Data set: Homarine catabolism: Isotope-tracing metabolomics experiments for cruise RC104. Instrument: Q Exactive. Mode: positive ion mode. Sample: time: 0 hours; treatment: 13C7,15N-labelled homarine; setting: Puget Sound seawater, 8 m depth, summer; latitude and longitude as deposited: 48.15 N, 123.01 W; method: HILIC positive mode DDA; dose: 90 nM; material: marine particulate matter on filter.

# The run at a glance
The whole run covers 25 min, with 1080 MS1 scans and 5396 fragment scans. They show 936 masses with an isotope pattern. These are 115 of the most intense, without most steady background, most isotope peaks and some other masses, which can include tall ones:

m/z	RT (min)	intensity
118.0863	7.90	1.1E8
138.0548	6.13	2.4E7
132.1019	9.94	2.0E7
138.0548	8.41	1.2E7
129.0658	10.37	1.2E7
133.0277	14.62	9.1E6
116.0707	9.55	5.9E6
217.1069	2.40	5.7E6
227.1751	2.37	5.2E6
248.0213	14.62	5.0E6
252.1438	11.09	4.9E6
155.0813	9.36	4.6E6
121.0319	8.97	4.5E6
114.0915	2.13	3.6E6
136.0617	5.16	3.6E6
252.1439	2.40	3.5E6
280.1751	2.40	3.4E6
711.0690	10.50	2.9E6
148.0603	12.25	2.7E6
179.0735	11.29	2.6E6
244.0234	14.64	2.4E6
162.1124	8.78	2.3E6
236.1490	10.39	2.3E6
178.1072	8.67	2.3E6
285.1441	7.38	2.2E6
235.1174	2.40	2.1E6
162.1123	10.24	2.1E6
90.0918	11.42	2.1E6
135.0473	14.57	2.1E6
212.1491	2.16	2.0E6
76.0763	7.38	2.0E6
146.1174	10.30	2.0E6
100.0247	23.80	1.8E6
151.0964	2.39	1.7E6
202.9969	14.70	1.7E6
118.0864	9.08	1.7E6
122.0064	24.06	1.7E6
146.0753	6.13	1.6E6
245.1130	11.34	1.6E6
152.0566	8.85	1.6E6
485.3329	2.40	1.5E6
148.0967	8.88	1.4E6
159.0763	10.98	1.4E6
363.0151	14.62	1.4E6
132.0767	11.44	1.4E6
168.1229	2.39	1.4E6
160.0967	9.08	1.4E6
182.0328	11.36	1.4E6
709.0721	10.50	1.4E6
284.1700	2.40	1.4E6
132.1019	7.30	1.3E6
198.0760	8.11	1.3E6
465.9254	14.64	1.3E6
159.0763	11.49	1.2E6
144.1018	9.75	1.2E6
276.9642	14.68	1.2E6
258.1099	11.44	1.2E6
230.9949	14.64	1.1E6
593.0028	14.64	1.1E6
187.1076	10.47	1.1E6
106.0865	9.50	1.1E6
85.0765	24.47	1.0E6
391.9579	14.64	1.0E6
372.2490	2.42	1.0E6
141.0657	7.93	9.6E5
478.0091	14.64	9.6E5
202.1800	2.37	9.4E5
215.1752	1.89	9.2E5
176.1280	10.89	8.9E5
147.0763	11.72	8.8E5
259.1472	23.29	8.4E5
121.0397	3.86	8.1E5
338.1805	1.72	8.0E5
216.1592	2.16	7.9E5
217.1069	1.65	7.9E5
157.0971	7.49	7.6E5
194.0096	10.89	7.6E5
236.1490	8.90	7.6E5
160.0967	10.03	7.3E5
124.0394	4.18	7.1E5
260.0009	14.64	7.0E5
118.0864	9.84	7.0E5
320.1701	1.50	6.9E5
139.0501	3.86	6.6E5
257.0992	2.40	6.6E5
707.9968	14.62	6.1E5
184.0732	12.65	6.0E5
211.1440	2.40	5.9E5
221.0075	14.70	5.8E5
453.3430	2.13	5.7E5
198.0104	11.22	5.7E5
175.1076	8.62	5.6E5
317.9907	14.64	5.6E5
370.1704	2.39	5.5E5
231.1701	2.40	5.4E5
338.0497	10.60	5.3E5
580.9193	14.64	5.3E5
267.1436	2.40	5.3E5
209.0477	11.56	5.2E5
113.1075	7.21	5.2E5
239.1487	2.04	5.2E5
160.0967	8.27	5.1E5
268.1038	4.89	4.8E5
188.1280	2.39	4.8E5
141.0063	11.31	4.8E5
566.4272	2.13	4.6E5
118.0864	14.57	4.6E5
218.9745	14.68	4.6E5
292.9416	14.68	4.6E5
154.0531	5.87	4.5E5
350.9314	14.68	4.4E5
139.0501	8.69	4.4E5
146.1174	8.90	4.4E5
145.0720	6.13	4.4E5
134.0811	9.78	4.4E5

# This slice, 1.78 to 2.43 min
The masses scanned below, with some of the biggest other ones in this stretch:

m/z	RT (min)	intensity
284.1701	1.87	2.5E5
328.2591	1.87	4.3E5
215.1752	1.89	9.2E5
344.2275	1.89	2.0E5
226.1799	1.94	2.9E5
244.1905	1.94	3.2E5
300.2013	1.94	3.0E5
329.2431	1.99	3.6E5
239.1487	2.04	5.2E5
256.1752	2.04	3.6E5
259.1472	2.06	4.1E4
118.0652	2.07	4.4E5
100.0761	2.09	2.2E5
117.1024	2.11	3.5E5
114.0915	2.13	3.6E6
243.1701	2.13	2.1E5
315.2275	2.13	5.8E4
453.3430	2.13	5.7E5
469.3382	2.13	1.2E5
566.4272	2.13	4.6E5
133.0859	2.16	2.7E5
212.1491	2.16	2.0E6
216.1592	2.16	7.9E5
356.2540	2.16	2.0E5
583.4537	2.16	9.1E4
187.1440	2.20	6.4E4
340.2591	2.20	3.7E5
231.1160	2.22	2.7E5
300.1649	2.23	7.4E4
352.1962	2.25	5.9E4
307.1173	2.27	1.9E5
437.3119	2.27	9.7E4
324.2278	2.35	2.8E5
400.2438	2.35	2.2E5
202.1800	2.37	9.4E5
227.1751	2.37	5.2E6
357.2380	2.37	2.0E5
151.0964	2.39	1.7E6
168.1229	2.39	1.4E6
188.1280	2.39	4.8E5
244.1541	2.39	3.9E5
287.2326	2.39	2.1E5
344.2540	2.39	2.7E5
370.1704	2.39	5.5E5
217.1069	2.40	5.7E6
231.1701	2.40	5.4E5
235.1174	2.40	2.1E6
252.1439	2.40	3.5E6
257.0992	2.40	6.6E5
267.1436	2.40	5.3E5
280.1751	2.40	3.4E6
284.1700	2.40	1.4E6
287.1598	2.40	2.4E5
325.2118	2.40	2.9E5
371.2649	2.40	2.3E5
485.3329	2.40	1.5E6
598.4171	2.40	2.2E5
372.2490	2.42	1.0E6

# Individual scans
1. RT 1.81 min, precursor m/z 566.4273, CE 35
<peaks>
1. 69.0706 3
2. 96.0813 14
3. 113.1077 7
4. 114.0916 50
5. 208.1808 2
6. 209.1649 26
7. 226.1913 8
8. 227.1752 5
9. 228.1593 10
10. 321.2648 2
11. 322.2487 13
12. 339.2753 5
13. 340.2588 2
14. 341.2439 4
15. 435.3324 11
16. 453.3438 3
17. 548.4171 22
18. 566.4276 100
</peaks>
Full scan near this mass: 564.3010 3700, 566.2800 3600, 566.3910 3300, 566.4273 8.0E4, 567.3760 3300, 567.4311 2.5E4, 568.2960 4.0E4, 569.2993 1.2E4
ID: [M+H]+ of C30H55N5O5; best candidate, uncertain: O=C1CCCCCNC(=O)CCCCCNC(=O)CCCCCNC(=O)CCCCCNC(=O)CCCCCN1.
Ranked candidates for C30H55N5O5 [M+H]+:
0.58 O=C1CCCCCNC(=O)CCCCCNC(=O)CCCCCNC(=O)CCCCCNC(=O)CCCCCN1
0.42 something else
Assigned peaks:
m/z 69.0706 C5H9+
m/z 96.0813 C6H10N+
m/z 113.1077 C6H13N2+
m/z 114.0916 C6H12NO+
m/z 209.1649 C12H21N2O+
m/z 226.1913 C12H24N3O+
m/z 227.1752 C12H23N2O2+
m/z 228.1593 C12H22NO3+
m/z 339.2753 C18H35N4O2+
m/z 341.2439 C18H33N2O4+
m/z 453.3438 C24H45N4O4+
m/z 548.4171 C30H54N5O4+
m/z 566.4276 C30H56N5O5+ (precursor)

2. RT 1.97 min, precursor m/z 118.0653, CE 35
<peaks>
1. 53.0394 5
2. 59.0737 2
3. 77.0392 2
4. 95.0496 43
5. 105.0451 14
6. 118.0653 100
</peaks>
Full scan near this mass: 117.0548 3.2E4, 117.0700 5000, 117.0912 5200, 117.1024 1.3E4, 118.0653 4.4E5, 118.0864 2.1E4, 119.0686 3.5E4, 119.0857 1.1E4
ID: Best ion formula, uncertain: C8H8N+.

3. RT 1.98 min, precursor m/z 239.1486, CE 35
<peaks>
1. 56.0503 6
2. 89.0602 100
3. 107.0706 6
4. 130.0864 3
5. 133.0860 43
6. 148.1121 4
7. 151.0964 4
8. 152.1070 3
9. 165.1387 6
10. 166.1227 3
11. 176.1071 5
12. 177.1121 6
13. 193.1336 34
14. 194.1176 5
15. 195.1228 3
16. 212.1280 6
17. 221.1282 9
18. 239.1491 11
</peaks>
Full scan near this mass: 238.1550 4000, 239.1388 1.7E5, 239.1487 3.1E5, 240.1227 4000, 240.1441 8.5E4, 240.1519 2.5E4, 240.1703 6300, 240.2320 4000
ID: [M+H]+ of C10H22O6; best candidate, uncertain: pentaethylene glycol, OCCOCCOCCOCCOCCO. Class: Organooxygen compounds.
Ranked candidates for C10H22O6 [M+H]+:
0.56 pentaethylene glycol, OCCOCCOCCOCCOCCO
0.44 something else
Assigned peaks:
m/z 89.0602 C4H9O2+
m/z 107.0706 C4H11O3+
m/z 133.0860 C6H13O3+
m/z 151.0964 C6H15O4+
m/z 177.1121 C8H17O4+
m/z 239.1491 C10H23O6+ (precursor)

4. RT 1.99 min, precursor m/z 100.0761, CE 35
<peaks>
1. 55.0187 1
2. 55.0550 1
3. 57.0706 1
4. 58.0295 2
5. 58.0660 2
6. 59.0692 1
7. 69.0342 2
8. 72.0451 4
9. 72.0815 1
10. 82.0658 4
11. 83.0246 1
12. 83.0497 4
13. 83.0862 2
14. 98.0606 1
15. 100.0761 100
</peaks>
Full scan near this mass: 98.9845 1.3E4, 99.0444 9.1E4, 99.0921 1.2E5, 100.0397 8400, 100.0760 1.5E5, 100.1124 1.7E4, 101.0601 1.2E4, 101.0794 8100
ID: C5H10NO+; most likely C5H9NO as [M+H]+. No structure assigned.
Ranked candidates for C5H9NO [M+H]+:
0.16 Butyl isocyanate, CCCCN=C=O
0.07 4-ethylazetidin-2-one, CCC1CC(=O)N1
0.77 something else
Assigned peaks:
m/z 55.0187 C3H3O+
m/z 55.0550 C4H7+
m/z 57.0706 C4H9+
m/z 58.0295 C2H4NO+
m/z 58.0660 C3H8N+
m/z 69.0342 C4H5O+
m/z 72.0451 C3H6NO+
m/z 72.0815 C4H10N+
m/z 82.0658 C5H8N+
m/z 83.0497 C5H7O+
m/z 100.0761 C5H10NO+ (precursor)

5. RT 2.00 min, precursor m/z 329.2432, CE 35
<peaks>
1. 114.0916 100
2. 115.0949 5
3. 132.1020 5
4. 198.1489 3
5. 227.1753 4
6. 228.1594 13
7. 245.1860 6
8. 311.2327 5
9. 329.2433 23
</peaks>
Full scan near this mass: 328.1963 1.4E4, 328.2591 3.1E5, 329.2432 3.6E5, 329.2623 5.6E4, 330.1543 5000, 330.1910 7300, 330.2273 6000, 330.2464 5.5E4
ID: C17H33N2O4+; most likely C17H32N2O4 as [M+H]+. No structure assigned.
Ranked candidates for C17H32N2O4 [M+H]+:
0.10 CCCCC(=O)NCCCCCC(=O)NCCCCCC(=O)O (in silico)
0.05 CC(C)CC(=O)NCCCCCC(=O)NCCCCCC(=O)O (in silico)
0.85 something else
Assigned peaks:
m/z 114.0916 C6H12NO+
m/z 132.1020 C6H14NO2+
m/z 227.1753 C12H23N2O2+
m/z 228.1594 C12H22NO3+
m/z 245.1860 C12H25N2O3+
m/z 329.2433 C17H33N2O4+ (precursor)

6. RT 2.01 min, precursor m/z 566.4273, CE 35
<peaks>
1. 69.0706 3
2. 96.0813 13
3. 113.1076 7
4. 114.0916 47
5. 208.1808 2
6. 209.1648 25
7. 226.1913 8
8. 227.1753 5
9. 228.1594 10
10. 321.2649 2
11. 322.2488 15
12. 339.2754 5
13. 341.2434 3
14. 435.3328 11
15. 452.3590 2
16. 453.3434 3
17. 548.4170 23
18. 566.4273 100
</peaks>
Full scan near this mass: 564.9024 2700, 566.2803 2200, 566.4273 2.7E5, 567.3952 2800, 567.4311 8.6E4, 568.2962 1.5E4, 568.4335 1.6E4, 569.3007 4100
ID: Best ion formula, uncertain: C30H56N5O5+.
Assigned peaks:
m/z 69.0706 C5H9+
m/z 96.0813 C6H10N+
m/z 113.1076 C6H13N2+
m/z 114.0916 C6H12NO+
m/z 209.1648 C12H21N2O+
m/z 226.1913 C12H24N3O+
m/z 227.1753 C12H23N2O2+
m/z 228.1594 C12H22NO3+
m/z 322.2488 C18H32N3O2+
m/z 339.2754 C18H35N4O2+
m/z 435.3328 C24H43N4O3+
m/z 453.3434 C24H45N4O4+
m/z 548.4170 C30H54N5O4+
m/z 566.4273 C30H56N5O5+ (precursor)

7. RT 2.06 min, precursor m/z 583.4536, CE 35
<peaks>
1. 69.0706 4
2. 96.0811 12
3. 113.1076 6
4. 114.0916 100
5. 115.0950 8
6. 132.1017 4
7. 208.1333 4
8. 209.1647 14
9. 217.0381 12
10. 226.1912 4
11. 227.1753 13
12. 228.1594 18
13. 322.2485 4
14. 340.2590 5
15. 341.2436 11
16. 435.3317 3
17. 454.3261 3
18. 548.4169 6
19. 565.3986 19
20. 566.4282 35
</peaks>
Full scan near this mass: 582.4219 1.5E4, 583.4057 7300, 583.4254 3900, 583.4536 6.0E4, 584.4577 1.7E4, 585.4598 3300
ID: This mass peaks at the same time as that of scan 1, and the two masses fit one molecule, C30H55N5O5, as [M+H]+ there and [M+NH4]+ here. [M+NH4]+ of C30H55N5O5; best candidate, uncertain: O=C1CCCCCNC(=O)CCCCCNC(=O)CCCCCNC(=O)CCCCCNC(=O)CCCCCN1.
Ranked candidates for C30H55N5O5 [M+NH4]+:
0.64 O=C1CCCCCNC(=O)CCCCCNC(=O)CCCCCNC(=O)CCCCCNC(=O)CCCCCN1
0.36 something else
Assigned peaks:
m/z 96.0811 C6H10N+
m/z 113.1076 C6H13N2+
m/z 114.0916 C6H12NO+
m/z 132.1017 C6H14NO2+
m/z 208.1333 C12H18NO2+
m/z 209.1647 C12H21N2O+
m/z 227.1753 C12H23N2O2+
m/z 228.1594 C12H22NO3+
m/z 341.2436 C18H33N2O4+
m/z 548.4169 C30H54N5O4+
m/z 566.4282 C30H56N5O5+

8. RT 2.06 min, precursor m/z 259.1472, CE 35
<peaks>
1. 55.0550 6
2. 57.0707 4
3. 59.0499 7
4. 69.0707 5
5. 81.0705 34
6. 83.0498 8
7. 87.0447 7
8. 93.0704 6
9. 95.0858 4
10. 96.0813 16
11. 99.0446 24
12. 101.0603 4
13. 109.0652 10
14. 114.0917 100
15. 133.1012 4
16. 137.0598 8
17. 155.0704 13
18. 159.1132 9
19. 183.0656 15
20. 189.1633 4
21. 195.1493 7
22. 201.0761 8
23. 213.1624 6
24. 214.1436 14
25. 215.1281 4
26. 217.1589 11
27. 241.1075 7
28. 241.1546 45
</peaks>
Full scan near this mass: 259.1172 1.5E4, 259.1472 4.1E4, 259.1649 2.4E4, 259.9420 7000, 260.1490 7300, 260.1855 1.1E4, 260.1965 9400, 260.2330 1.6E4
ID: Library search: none. No formula scored well. Low-mass fragments fit 159.1132 C7H15N2O2+, 114.0917 C6H12NO+, 109.0652 C7H9O+, 99.0446 C5H7O2+, 96.0813 C6H10N+, 93.0704 C7H9+, 87.0447 C4H7O2+, 83.0498 C5H7O+, 81.0705 C6H9+. The spectrum may be mixed.

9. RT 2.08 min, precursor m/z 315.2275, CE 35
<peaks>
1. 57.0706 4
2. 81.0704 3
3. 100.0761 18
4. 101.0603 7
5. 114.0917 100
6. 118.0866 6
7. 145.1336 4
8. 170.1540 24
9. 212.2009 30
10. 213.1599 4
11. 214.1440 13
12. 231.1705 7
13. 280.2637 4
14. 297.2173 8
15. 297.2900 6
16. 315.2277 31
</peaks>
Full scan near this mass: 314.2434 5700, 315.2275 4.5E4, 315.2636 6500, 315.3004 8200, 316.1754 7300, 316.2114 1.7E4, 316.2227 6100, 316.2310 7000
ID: C16H31N2O4+; most likely C16H30N2O4 as [M+H]+. No structure assigned. Class: Fatty Acyls.
Assigned peaks:
m/z 57.0706 C4H9+
m/z 100.0761 C5H10NO+
m/z 101.0603 C5H9O2+
m/z 114.0917 C6H12NO+
m/z 118.0866 C5H12NO2+
m/z 170.1540 C10H20NO+
m/z 212.2009 C13H26NO+
m/z 214.1440 C11H20NO3+
m/z 231.1705 C11H23N2O3+
m/z 297.2173 C16H29N2O3+
m/z 315.2277 C16H31N2O4+ (precursor)

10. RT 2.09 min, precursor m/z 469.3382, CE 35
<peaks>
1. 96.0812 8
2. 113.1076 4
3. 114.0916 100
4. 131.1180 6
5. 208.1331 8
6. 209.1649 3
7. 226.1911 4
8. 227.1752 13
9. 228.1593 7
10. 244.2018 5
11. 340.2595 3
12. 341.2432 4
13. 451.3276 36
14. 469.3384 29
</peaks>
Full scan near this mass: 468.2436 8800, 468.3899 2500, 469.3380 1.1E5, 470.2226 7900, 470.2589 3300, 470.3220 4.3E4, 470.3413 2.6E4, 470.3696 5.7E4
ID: C24H45N4O5+; most likely C24H44N4O5 as [M+H]+. No structure assigned. Class: Fatty Acyls.
Ranked candidates for C24H44N4O5 [M+H]+:
0.12 CC(=O)CCCC(=O)NCCCCCC(=O)NCCCCCC(=O)NCCCCCC(N)=O (in silico)
0.88 something else
Assigned peaks:
m/z 96.0812 C6H10N+
m/z 114.0916 C6H12NO+
m/z 131.1180 C6H15N2O+
m/z 208.1331 C12H18NO2+
m/z 226.1911 C12H24N3O+
m/z 227.1752 C12H23N2O2+
m/z 228.1593 C12H22NO3+
m/z 244.2018 C12H26N3O2+
m/z 469.3384 C24H45N4O5+ (precursor)

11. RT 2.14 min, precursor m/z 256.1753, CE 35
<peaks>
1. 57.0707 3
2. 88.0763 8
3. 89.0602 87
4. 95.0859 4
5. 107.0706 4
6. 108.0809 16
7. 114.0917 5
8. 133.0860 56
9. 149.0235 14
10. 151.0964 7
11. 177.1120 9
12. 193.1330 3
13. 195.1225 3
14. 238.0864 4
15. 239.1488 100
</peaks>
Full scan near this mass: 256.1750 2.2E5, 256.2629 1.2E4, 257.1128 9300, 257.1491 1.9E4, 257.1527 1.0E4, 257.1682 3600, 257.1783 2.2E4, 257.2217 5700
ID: Comes out with scan 3, and the two masses fit one molecule, C10H22O6, as [M+H]+ there and [M+NH4]+ here. Likely pentaethylene glycol, OCCOCCOCCOCCOCCO (C10H22O6, [M+NH4]+). Class: Organooxygen compounds.
Ranked candidates for C10H22O6 [M+NH4]+:
0.88 pentaethylene glycol, OCCOCCOCCOCCOCCO
0.12 something else
Assigned peaks:
m/z 89.0602 C4H9O2+
m/z 107.0706 C4H11O3+
m/z 133.0860 C6H13O3+
m/z 151.0964 C6H15O4+
m/z 177.1120 C8H17O4+
m/z 239.1488 C10H23O6+

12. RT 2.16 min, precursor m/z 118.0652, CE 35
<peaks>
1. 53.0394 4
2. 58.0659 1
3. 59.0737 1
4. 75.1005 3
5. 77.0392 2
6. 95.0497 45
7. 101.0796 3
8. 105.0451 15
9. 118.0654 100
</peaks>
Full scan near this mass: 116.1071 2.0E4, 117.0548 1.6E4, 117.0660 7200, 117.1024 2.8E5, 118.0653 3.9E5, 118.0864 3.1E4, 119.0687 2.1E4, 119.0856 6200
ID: Best ion formula, uncertain: C8H8N+.

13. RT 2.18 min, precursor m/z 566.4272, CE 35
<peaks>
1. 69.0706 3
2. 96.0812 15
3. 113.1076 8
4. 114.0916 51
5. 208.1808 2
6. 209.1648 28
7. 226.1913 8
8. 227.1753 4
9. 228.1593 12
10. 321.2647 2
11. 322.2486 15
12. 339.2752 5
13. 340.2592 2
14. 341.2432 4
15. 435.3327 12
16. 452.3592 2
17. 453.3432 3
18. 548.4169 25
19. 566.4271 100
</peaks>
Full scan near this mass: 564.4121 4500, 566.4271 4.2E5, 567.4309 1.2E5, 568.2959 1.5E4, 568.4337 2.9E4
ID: [M+H]+ of C30H55N5O5; best candidate, uncertain: O=C1CCCCCNC(=O)CCCCCNC(=O)CCCCCNC(=O)CCCCCNC(=O)CCCCCN1.
Ranked candidates for C30H55N5O5 [M+H]+:
0.58 O=C1CCCCCNC(=O)CCCCCNC(=O)CCCCCNC(=O)CCCCCNC(=O)CCCCCN1
0.42 something else
Assigned peaks:
m/z 69.0706 C5H9+
m/z 96.0812 C6H10N+
m/z 113.1076 C6H13N2+
m/z 114.0916 C6H12NO+
m/z 209.1648 C12H21N2O+
m/z 226.1913 C12H24N3O+
m/z 227.1753 C12H23N2O2+
m/z 228.1593 C12H22NO3+
m/z 321.2647 C17H37O5+
m/z 548.4169 C30H54N5O4+
m/z 566.4271 C30H56N5O5+ (precursor)

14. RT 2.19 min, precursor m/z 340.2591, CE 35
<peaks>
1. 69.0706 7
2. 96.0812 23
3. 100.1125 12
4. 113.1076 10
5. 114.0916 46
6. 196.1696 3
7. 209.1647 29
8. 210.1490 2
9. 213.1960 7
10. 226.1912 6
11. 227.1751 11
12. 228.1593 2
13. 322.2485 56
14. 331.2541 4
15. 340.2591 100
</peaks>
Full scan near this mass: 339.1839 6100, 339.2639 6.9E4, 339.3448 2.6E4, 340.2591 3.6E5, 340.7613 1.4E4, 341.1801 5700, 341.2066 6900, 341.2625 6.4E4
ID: C18H34N3O3+; most likely C18H33N3O3 as [M+H]+. No structure assigned.
Ranked candidates for C18H33N3O3 [M+H]+:
0.23 O=C1CCCCCNC(=O)CCCCCNC(=O)CCCCCN1
0.13 O=C1CCCCCNC(=O)CCCCC(=O)NCCCCCCN1 (in silico)
0.64 something else
Assigned peaks:
m/z 69.0706 C5H9+
m/z 96.0812 C6H10N+
m/z 100.1125 C6H14N+
m/z 113.1076 C6H13N2+
m/z 114.0916 C6H12NO+
m/z 196.1696 C12H22NO+
m/z 209.1647 C12H21N2O+
m/z 213.1960 C12H25N2O+
m/z 226.1912 C12H24N3O+
m/z 227.1751 C12H23N2O2+
m/z 340.2591 C18H34N3O3+ (precursor)

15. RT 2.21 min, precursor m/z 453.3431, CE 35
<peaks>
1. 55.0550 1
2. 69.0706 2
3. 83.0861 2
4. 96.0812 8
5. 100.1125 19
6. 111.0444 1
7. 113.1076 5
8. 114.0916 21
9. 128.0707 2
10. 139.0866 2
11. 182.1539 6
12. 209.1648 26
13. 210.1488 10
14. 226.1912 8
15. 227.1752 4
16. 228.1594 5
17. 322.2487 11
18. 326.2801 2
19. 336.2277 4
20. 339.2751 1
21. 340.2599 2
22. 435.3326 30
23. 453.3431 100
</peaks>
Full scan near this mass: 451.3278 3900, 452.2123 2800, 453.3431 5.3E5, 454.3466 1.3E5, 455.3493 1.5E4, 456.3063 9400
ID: Composition C24H45N4O4+; not identified further. Class: Lactams.
Assigned peaks:
m/z 69.0706 C5H9+
m/z 83.0861 C6H11+
m/z 96.0812 C6H10N+
m/z 100.1125 C6H14N+
m/z 113.1076 C6H13N2+
m/z 114.0916 C6H12NO+
m/z 128.0707 C6H10NO2+
m/z 139.0866 C7H11N2O+
m/z 182.1539 C11H20NO+
m/z 209.1648 C12H21N2O+
m/z 210.1488 C12H20NO2+
m/z 226.1912 C12H24N3O+
m/z 227.1752 C12H23N2O2+
m/z 228.1594 C12H22NO3+
m/z 326.2801 C18H36N3O2+
m/z 340.2599 C18H34N3O3+
m/z 453.3431 C24H45N4O4+ (precursor)

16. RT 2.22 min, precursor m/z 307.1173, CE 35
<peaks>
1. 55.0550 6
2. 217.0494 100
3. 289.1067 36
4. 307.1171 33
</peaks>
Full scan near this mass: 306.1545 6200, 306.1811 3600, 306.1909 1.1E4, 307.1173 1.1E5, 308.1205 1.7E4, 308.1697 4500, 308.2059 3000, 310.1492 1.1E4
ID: C16H19O6+; most likely C16H18O6 as [M+H]+. No structure assigned.
Assigned peaks:
m/z 55.0550 C4H7+
m/z 217.0494 C12H9O4+
m/z 307.1171 C16H19O6+ (precursor)

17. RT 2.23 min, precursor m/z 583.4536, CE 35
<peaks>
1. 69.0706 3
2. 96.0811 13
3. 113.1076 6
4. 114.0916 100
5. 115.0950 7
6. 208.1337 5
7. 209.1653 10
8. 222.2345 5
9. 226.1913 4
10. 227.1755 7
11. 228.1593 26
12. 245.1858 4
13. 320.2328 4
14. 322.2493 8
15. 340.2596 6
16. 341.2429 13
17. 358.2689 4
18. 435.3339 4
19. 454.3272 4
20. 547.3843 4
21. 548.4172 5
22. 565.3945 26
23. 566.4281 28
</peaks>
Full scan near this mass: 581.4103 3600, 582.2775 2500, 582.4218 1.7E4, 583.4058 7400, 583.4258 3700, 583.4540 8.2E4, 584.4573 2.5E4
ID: This mass peaks at the same time as that of scan 1, and together they fit one molecule, C30H55N5O5, as [M+H]+ there and [M+NH4]+ here. [M+NH4]+ of C30H55N5O5; best candidate, uncertain: O=C1CCCCCNC(=O)CCCCCNC(=O)CCCCCNC(=O)CCCCCNC(=O)CCCCCN1.
Ranked candidates for C30H55N5O5 [M+NH4]+:
0.63 O=C1CCCCCNC(=O)CCCCCNC(=O)CCCCCNC(=O)CCCCCNC(=O)CCCCCN1
0.37 something else
Assigned peaks:
m/z 96.0811 C6H10N+
m/z 113.1076 C6H13N2+
m/z 114.0916 C6H12NO+
m/z 208.1337 C12H18NO2+
m/z 209.1653 C12H21N2O+
m/z 226.1913 C12H24N3O+
m/z 227.1755 C12H23N2O2+
m/z 228.1593 C12H22NO3+
m/z 322.2493 C18H32N3O2+
m/z 340.2596 C18H34N3O3+
m/z 341.2429 C16H31N5O3+•
m/z 435.3339 C24H43N4O3+
m/z 548.4172 C30H54N5O4+
m/z 566.4281 C30H56N5O5+

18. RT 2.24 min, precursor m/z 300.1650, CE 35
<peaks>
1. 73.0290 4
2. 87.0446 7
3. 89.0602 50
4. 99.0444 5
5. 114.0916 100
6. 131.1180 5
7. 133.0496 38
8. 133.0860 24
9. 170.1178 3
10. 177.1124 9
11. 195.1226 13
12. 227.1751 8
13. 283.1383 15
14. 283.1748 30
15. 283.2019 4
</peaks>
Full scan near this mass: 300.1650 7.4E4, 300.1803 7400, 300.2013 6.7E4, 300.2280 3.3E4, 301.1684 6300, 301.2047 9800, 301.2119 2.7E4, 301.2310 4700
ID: Composition C11H26NO8+; not identified further.
Assigned peaks:
m/z 73.0290 C3H5O2+
m/z 87.0446 C4H7O2+
m/z 89.0602 C4H9O2+
m/z 99.0444 C5H7O2+
m/z 133.0496 C5H9O4+
m/z 133.0860 C6H13O3+
m/z 177.1124 C8H17O4+
m/z 195.1226 C8H19O5+

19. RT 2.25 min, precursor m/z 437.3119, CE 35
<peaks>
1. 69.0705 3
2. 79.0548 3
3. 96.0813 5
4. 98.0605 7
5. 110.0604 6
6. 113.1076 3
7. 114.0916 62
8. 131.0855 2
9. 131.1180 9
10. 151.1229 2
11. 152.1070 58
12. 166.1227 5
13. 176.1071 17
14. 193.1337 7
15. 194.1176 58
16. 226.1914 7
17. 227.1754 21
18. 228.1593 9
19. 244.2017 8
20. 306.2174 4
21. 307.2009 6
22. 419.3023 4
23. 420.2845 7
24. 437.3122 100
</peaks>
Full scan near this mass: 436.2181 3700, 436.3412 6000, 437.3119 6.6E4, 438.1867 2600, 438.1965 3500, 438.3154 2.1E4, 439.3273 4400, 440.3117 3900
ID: C23H41N4O4+; most likely C23H40N4O4 as [M+H]+. No structure assigned.
Assigned peaks:
m/z 69.0705 C5H9+
m/z 79.0548 C6H7+
m/z 96.0813 C6H10N+
m/z 98.0605 C5H8NO+
m/z 110.0604 C6H8NO+
m/z 113.1076 C6H13N2+
m/z 114.0916 C6H12NO+
m/z 131.1180 C6H15N2O+
m/z 152.1070 C9H14NO+
m/z 166.1227 C10H16NO+
m/z 176.1071 C11H14NO+
m/z 193.1337 C11H17N2O+
m/z 194.1176 C11H16NO2+
m/z 226.1914 C12H24N3O+
m/z 227.1754 C12H23N2O2+
m/z 228.1593 C12H22NO3+
m/z 244.2017 C12H26N3O2+
m/z 419.3023 C23H39N4O3+
m/z 437.3122 C23H41N4O4+ (precursor)

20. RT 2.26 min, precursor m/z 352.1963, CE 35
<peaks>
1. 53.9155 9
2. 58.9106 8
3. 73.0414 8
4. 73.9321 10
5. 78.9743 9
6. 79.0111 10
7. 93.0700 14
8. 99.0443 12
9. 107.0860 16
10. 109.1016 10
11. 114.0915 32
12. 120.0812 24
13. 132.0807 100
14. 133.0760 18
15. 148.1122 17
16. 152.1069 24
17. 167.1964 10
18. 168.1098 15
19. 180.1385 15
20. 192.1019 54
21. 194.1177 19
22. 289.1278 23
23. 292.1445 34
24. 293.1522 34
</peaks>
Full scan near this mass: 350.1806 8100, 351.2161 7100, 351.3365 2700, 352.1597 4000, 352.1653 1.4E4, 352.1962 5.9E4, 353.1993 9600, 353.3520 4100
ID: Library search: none. No formula scored well. Low-mass fragments fit 152.1069 C9H14NO+, 148.1122 C10H14N+, 133.0760 C8H9N2+, 132.0807 C9H10N+, 120.0812 C8H10N+, 114.0915 C6H12NO+, 109.1016 C8H13+, 107.0860 C8H11+, 99.0443 C5H7O2+, 93.0700 C7H9+.

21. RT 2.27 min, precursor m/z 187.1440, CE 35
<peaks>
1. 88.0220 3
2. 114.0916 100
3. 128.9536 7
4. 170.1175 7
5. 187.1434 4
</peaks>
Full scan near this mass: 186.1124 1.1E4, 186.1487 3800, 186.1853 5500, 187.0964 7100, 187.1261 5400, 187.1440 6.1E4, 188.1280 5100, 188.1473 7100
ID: C9H19N2O2+; most likely C9H18N2O2 as [M+H]+. No structure assigned.
Ranked candidates for C9H18N2O2 [M+H]+:
0.12 N-(4-acetamidobutyl)propanamide, CCC(=O)NCCCCNC(C)=O (in silico)
0.88 something else
Assigned peaks:
m/z 114.0916 C6H12NO+
m/z 170.1175 C9H16NO2+
m/z 187.1434 C9H19N2O2+ (precursor)

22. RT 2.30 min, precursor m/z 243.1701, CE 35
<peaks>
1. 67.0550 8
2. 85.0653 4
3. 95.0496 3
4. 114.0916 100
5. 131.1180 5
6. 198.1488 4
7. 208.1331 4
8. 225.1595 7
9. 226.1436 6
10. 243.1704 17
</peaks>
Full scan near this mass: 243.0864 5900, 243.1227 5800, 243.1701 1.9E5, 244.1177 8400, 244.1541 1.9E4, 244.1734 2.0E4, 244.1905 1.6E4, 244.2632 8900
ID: Composition C12H23N2O3+; not identified further.
Assigned peaks:
m/z 67.0550 C5H7+
m/z 114.0916 C6H12NO+
m/z 131.1180 C6H15N2O+
m/z 208.1331 C12H18NO2+
m/z 225.1595 C12H21N2O2+
m/z 226.1436 C12H20NO3+
m/z 243.1704 C12H23N2O3+ (precursor)

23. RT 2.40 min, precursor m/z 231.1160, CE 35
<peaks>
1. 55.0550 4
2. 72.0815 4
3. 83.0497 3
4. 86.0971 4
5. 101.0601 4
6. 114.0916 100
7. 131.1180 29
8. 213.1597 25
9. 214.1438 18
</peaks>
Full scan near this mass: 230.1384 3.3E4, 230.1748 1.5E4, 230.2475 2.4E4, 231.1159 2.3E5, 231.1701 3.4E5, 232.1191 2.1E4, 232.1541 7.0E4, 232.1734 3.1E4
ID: C10H19N2O2S+; most likely C10H15NO2S as [M+NH4]+. No structure assigned. The spectrum may be mixed.
Assigned peaks:
m/z 72.0815 C4H10N+
m/z 86.0971 C5H12N+
m/z 114.0916 C6H12NO+
m/z 131.1180 C6H15N2O+

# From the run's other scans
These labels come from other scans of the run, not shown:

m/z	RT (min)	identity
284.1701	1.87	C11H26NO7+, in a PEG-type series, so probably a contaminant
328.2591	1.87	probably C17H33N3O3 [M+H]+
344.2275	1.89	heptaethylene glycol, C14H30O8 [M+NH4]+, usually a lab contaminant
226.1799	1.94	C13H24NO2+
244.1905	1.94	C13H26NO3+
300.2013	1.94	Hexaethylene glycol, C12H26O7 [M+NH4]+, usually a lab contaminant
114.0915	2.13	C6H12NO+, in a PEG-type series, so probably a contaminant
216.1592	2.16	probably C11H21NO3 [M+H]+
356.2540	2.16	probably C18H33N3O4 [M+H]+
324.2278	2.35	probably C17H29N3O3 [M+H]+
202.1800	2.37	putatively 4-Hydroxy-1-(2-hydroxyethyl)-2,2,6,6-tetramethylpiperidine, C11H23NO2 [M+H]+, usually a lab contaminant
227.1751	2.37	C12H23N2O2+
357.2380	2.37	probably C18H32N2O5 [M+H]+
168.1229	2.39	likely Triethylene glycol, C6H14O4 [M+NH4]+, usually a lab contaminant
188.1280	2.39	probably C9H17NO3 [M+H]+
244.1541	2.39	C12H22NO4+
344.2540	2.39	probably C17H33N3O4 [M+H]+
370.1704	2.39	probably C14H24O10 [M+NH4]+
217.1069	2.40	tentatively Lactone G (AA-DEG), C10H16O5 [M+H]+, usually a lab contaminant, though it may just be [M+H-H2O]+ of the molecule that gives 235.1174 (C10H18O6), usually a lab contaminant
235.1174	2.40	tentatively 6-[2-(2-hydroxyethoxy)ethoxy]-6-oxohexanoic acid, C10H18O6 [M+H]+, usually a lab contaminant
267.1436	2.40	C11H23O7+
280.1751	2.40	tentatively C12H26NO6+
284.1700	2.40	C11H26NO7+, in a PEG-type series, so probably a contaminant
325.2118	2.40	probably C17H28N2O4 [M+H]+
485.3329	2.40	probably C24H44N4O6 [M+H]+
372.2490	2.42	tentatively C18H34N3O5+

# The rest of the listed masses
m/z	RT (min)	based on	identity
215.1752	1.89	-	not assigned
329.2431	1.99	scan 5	probably C17H32N2O4 [M+H]+
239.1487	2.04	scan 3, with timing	probably [M+H]+ of the molecule that gives 256.1752 (likely pentaethylene glycol), usually a lab contaminant
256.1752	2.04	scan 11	likely pentaethylene glycol, C10H22O6 [M+NH4]+, usually a lab contaminant
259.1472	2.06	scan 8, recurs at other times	not assigned (perhaps background, or a peak's tail)
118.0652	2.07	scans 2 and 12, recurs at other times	tentatively C8H8N+ (perhaps background, or a peak's tail)
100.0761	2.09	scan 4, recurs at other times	probably C5H9NO [M+H]+ (perhaps background, or a peak's tail)
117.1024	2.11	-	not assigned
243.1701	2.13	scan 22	C12H23N2O3+
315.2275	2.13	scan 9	probably C16H30N2O4 [M+H]+
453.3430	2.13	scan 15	C24H45N4O4+
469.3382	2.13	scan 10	probably C24H44N4O5 [M+H]+
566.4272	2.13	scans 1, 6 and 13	tentatively O=C1CCCCCNC(=O)CCCCCNC(=O)CCCCCNC(=O)CCCCCNC(=O)CCCCCN1, C30H55N5O5 [M+H]+, usually a lab contaminant
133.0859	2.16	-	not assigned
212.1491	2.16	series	probably a PEG-type polymer or detergent, in a series with steps of C2H4O
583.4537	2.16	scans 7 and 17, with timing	probably [M+NH4]+ of the molecule that gives 566.4272 (C30H55N5O5), usually a lab contaminant
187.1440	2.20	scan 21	probably C9H18N2O2 [M+H]+
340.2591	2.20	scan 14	probably C18H33N3O3 [M+H]+
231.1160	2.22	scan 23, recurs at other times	probably C10H15NO2S [M+NH4]+ (the spectrum may be mixed) (perhaps background, or a peak's tail)
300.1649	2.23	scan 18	C11H26NO8+
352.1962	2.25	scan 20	not assigned
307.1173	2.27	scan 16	probably C16H18O6 [M+H]+
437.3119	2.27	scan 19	probably C23H40N4O4 [M+H]+
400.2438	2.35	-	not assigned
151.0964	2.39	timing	probably [M+H]+ of the molecule that gives 168.1229 (likely Triethylene glycol), usually a lab contaminant
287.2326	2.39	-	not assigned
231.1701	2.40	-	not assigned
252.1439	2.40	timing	probably [M+NH4]+ of the molecule that gives 235.1174 (C10H18O6), usually a lab contaminant
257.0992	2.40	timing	probably [M+Na]+ of the molecule that gives 235.1174 (C10H18O6), usually a lab contaminant
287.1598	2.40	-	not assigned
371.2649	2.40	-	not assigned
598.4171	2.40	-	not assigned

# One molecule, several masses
- At 2.04 min, 2 masses probably come from one molecule, likely pentaethylene glycol (C10H22O6), usually a lab contaminant: 256.1752 [M+NH4]+ and 239.1487 [M+H]+.
- At 2.13 min, 2 masses probably come from one molecule, tentatively O=C1CCCCCNC(=O)CCCCCNC(=O)CCCCCNC(=O)CCCCCNC(=O)CCCCCN1 (C30H55N5O5), usually a lab contaminant: 566.4272 [M+H]+ and 583.4537 [M+NH4]+.
- At 2.39 min, 2 masses probably come from one molecule, likely Triethylene glycol (C6H14O4), usually a lab contaminant: 168.1229 [M+NH4]+ and 151.0964 [M+H]+.
- At 2.40 min, 3 masses probably come from one molecule, tentatively 6-[2-(2-hydroxyethoxy)ethoxy]-6-oxohexanoic acid (C10H18O6), usually a lab contaminant: 235.1174 [M+H]+, 257.0992 [M+Na]+ and 252.1439 [M+NH4]+.